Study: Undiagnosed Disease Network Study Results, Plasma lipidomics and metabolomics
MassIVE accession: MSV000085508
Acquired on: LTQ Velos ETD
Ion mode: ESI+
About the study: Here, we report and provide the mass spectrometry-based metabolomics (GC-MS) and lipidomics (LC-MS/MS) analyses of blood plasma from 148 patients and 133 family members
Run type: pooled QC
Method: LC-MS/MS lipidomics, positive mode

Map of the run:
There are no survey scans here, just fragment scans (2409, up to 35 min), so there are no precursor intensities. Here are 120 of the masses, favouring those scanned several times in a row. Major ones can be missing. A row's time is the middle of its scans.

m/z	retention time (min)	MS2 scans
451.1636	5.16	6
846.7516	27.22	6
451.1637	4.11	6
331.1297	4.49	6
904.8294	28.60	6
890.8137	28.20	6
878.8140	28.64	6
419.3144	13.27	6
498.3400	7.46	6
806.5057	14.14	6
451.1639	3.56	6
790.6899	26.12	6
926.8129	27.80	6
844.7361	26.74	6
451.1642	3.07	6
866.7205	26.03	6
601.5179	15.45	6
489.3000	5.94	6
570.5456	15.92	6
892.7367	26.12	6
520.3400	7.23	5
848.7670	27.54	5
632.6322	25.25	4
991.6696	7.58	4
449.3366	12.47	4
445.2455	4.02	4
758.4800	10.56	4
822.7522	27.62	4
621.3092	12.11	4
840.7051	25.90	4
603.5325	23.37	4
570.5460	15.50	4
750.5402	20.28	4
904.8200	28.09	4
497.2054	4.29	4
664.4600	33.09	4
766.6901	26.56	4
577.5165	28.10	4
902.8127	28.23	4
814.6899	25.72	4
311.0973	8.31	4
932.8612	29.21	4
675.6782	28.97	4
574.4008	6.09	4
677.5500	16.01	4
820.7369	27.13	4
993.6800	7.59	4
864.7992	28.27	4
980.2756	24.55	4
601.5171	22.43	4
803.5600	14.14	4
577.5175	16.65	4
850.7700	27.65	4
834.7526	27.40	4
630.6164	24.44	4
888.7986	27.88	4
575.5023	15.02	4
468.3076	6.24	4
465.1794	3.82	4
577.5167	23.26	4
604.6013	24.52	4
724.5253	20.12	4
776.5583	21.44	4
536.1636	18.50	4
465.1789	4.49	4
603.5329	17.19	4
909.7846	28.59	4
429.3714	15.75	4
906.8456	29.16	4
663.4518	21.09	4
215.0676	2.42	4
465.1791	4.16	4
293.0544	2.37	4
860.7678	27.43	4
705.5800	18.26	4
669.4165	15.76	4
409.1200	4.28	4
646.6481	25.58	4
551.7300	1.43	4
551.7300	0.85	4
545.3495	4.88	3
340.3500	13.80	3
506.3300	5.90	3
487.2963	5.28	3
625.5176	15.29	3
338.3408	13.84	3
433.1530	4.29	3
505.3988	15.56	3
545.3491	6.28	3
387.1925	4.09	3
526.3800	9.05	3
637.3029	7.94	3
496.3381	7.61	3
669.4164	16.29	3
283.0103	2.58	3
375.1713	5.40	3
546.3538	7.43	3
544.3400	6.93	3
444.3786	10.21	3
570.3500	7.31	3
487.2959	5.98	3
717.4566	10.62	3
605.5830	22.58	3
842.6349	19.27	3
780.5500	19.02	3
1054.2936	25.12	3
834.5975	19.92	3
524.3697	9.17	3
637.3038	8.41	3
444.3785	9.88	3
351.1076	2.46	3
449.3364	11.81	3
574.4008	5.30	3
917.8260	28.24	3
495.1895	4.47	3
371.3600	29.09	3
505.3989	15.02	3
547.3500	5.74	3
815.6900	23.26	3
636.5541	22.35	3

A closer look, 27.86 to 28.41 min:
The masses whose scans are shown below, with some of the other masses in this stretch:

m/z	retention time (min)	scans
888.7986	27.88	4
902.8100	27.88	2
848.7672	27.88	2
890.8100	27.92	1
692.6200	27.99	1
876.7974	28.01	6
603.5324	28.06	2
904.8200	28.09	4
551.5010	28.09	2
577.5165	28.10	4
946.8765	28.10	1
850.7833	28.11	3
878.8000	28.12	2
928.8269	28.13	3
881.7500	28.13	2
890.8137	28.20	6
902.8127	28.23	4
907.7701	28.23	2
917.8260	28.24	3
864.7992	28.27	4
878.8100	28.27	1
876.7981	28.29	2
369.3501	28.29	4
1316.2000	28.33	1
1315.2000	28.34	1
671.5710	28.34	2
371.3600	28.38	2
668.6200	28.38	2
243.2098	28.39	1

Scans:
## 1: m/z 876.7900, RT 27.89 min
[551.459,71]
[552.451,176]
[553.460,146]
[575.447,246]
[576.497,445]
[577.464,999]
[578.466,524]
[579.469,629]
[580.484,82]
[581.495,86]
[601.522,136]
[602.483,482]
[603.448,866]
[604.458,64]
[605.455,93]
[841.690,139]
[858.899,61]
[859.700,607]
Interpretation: Composition C55H104NO6+; not identified further. What was isolated is the M+2 isotope of that ion.

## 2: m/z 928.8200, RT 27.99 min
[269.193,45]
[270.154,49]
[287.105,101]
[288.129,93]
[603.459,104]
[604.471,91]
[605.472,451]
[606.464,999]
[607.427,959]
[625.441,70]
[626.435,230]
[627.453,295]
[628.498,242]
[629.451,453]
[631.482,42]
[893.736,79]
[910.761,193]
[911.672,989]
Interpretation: Composition C59H108NO6+; not identified further. What was isolated is the M+2 isotope of that ion.

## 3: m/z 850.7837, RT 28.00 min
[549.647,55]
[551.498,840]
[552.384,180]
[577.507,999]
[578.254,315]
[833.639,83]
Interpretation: Ion formula probably C53H104NO6+. Some main peaks are unassigned, so the spectrum may be mixed.

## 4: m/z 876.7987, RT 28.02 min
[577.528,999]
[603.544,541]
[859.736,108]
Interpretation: Composition C55H106NO6+; not identified further.

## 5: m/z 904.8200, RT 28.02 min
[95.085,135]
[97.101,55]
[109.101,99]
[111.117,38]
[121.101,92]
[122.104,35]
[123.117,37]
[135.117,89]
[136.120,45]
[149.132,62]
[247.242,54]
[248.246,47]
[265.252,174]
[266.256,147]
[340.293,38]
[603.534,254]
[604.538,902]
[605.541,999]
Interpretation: Ion formula probably C57H108NO6+. What was isolated is the M+2 isotope of that ion.

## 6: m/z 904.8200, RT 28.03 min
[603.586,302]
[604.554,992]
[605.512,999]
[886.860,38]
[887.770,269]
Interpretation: Ion formula probably C57H108NO6+. What was isolated is the M+2 isotope of that ion.

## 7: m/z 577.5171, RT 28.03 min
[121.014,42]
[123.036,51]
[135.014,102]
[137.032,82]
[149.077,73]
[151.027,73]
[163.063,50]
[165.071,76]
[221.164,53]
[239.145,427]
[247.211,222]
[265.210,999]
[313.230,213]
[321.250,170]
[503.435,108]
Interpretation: Ion formula probably C37H69O4+. A better scan would help confirm this. Some main peaks are unassigned, so the spectrum may be mixed.

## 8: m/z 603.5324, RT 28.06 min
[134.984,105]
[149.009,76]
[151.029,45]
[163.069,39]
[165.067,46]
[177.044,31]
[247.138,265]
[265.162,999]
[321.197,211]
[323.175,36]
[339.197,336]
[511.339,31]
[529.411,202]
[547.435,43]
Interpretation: Ion formula probably C39H71O4+. A better scan would help confirm this. Some main peaks are unassigned, so the spectrum may be mixed.

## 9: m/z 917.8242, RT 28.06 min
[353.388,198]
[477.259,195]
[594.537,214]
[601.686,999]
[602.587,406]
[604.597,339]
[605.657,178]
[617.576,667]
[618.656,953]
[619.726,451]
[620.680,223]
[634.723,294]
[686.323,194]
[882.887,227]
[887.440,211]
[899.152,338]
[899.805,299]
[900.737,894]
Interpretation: Ion formula probably C57H109N2O6+. A better scan would help confirm this.

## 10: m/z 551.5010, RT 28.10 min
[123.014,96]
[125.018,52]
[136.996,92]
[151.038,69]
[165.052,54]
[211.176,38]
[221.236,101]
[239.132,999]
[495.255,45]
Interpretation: Composition C35H67O4+; not identified further. A better scan would help confirm this.

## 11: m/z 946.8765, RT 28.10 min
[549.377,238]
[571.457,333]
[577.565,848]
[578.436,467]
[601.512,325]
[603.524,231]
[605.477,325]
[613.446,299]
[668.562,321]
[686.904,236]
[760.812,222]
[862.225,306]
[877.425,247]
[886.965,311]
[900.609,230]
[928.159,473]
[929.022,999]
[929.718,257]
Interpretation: Ion formula probably C60H116NO6+. Some main peaks are unassigned, so the spectrum may be mixed.

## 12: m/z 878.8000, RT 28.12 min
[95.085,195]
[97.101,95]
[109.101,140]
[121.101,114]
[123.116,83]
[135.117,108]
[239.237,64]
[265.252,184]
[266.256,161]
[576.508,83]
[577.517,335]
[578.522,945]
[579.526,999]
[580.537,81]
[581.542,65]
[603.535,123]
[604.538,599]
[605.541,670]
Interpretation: Low-mass fragments fit 135.117 C10H15+, 123.116 C9H15+, 121.101 C9H13+, 109.101 C8H13+, 97.101 C7H13+, 95.085 C7H11+. No formula scored well. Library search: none.

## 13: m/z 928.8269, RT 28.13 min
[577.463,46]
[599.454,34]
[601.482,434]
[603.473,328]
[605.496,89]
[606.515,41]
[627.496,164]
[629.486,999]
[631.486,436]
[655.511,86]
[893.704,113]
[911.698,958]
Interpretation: Ion formula probably C59H110NO6+. Some main peaks are unassigned, so the spectrum may be mixed.

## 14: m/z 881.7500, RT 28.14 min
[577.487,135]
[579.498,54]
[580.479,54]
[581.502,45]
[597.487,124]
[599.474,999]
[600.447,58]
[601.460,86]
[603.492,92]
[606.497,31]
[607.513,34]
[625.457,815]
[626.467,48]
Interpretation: Ion formula probably C55H102NaO6+. A better scan would help confirm this. Some main peaks are unassigned, so the spectrum may be mixed.

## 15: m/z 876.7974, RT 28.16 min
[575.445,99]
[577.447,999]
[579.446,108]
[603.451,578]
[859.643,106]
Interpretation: Ion formula probably C55H106NO6+. A better scan would help confirm this. Some main peaks are unassigned, so the spectrum may be mixed.

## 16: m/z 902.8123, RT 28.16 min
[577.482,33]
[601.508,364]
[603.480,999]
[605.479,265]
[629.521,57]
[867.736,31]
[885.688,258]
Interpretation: Ion formula probably C57H108NO6+.

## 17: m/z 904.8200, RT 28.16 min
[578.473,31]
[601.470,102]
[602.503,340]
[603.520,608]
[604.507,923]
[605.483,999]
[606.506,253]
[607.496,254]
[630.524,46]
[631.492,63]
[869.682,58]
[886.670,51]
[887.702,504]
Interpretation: Composition C57H108NO6+; not identified further. What was isolated is the M+2 isotope of that ion.

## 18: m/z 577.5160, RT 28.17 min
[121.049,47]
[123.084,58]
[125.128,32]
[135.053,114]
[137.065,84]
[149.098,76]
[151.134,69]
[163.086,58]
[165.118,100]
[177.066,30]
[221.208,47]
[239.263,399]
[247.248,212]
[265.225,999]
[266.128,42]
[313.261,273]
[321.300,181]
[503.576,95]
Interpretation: Composition C37H69O4+; not identified further. A better scan would help confirm this. Some main peaks are unassigned, so the spectrum may be mixed.

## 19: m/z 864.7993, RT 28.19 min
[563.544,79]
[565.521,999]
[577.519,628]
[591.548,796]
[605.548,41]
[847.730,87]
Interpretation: Ion formula probably C54H106NO6+.
Peak assignments: 605.548 C39H73O4+ | 577.519 C37H69O4+ | 565.521 C36H69O4+

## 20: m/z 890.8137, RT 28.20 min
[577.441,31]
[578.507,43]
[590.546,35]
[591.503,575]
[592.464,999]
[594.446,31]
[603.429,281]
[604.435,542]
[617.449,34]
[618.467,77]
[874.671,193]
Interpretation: Ion formula probably C56H108NO6+. Some main peaks are unassigned, so the spectrum may be mixed.

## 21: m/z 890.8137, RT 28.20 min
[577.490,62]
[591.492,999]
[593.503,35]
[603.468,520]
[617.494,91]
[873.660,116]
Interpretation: Ion formula probably C56H108NO6+. Some main peaks are unassigned, so the spectrum may be mixed.

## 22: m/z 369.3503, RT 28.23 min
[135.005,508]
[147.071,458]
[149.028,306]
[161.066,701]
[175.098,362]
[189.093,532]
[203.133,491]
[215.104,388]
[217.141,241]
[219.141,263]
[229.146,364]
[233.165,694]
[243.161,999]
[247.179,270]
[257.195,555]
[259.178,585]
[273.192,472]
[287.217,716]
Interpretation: Composition C27H45+; not identified further. A better scan would help confirm this. Some main peaks are unassigned, so the spectrum may be mixed.

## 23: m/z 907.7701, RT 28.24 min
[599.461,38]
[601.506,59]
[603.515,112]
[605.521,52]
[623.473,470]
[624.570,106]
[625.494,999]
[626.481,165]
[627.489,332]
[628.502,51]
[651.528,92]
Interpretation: Composition C57H104NaO6+; not identified further. A better scan would help confirm this. Some main peaks are unassigned, so the spectrum may be mixed.

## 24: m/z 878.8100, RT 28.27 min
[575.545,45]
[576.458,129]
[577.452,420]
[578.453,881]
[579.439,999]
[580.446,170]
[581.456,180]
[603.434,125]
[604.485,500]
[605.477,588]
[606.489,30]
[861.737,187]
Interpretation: Ion formula probably C55H108NO6+. A better scan would help confirm this. Some main peaks are unassigned, so the spectrum may be mixed.

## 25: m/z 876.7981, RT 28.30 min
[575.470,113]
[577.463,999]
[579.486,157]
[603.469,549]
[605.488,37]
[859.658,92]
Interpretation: Ion formula probably C55H106NO6+. A better scan would help confirm this. Some main peaks are unassigned, so the spectrum may be mixed.

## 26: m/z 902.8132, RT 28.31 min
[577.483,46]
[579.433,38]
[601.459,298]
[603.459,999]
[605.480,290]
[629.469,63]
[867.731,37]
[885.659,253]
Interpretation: Ion formula probably C57H108NO6+. Some main peaks are unassigned, so the spectrum may be mixed.

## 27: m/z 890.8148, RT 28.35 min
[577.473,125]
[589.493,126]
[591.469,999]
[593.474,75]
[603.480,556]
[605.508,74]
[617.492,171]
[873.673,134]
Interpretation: Composition C56H108NO6+; not identified further. A better scan would help confirm this. Some main peaks are unassigned, so the spectrum may be mixed.

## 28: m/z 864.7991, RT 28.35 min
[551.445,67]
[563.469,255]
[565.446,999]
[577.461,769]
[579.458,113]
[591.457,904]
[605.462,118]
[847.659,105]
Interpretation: Composition C54H106NO6+; not identified further. A better scan would help confirm this. Some main peaks are unassigned, so the spectrum may be mixed.

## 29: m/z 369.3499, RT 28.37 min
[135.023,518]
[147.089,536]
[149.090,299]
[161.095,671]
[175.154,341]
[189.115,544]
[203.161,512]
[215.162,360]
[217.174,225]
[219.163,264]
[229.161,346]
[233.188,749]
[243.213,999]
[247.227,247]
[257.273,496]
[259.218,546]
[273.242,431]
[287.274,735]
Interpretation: Composition C27H45+; not identified further. A better scan would help confirm this. Some main peaks are unassigned, so the spectrum may be mixed.

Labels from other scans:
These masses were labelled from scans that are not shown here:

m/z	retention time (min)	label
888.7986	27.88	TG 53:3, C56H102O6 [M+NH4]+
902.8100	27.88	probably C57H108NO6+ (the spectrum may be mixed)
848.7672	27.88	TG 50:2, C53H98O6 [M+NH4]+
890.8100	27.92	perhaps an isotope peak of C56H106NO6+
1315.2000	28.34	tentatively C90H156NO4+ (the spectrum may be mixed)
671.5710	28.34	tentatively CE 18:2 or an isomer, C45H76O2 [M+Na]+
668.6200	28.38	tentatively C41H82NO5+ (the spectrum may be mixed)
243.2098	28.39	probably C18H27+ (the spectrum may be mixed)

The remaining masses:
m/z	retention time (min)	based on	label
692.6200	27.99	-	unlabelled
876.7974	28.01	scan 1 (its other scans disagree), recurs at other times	perhaps an isotope peak of C55H104NO6+ (perhaps background, or a peak's tail)
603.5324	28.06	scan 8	tentatively C39H71O4+ (the spectrum may be mixed)
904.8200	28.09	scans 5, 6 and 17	perhaps an isotope peak of C57H108NO6+
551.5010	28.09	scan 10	probably C35H67O4+
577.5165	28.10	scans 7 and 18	tentatively C37H69O4+ (the spectrum may be mixed)
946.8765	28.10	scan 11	tentatively C60H116NO6+ (the spectrum may be mixed)
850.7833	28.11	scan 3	tentatively C53H104NO6+ (the spectrum may be mixed)
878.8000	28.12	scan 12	unlabelled
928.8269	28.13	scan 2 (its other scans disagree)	perhaps an isotope peak of C59H108NO6+
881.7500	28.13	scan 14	tentatively C55H102NaO6+ (the spectrum may be mixed)
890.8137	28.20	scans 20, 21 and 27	tentatively C56H108NO6+ (the spectrum may be mixed)
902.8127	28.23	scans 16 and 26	tentatively C57H108NO6+
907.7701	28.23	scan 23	probably C57H104NaO6+ (the spectrum may be mixed)
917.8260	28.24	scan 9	tentatively C57H109N2O6+
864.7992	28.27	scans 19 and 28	tentatively C54H106NO6+
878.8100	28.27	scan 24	tentatively C55H108NO6+ (the spectrum may be mixed)
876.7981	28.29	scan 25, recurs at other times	tentatively C55H106NO6+ (the spectrum may be mixed) (perhaps background, or a peak's tail)
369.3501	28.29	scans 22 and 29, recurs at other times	probably C27H45+ (the spectrum may be mixed) (perhaps background, or a peak's tail)
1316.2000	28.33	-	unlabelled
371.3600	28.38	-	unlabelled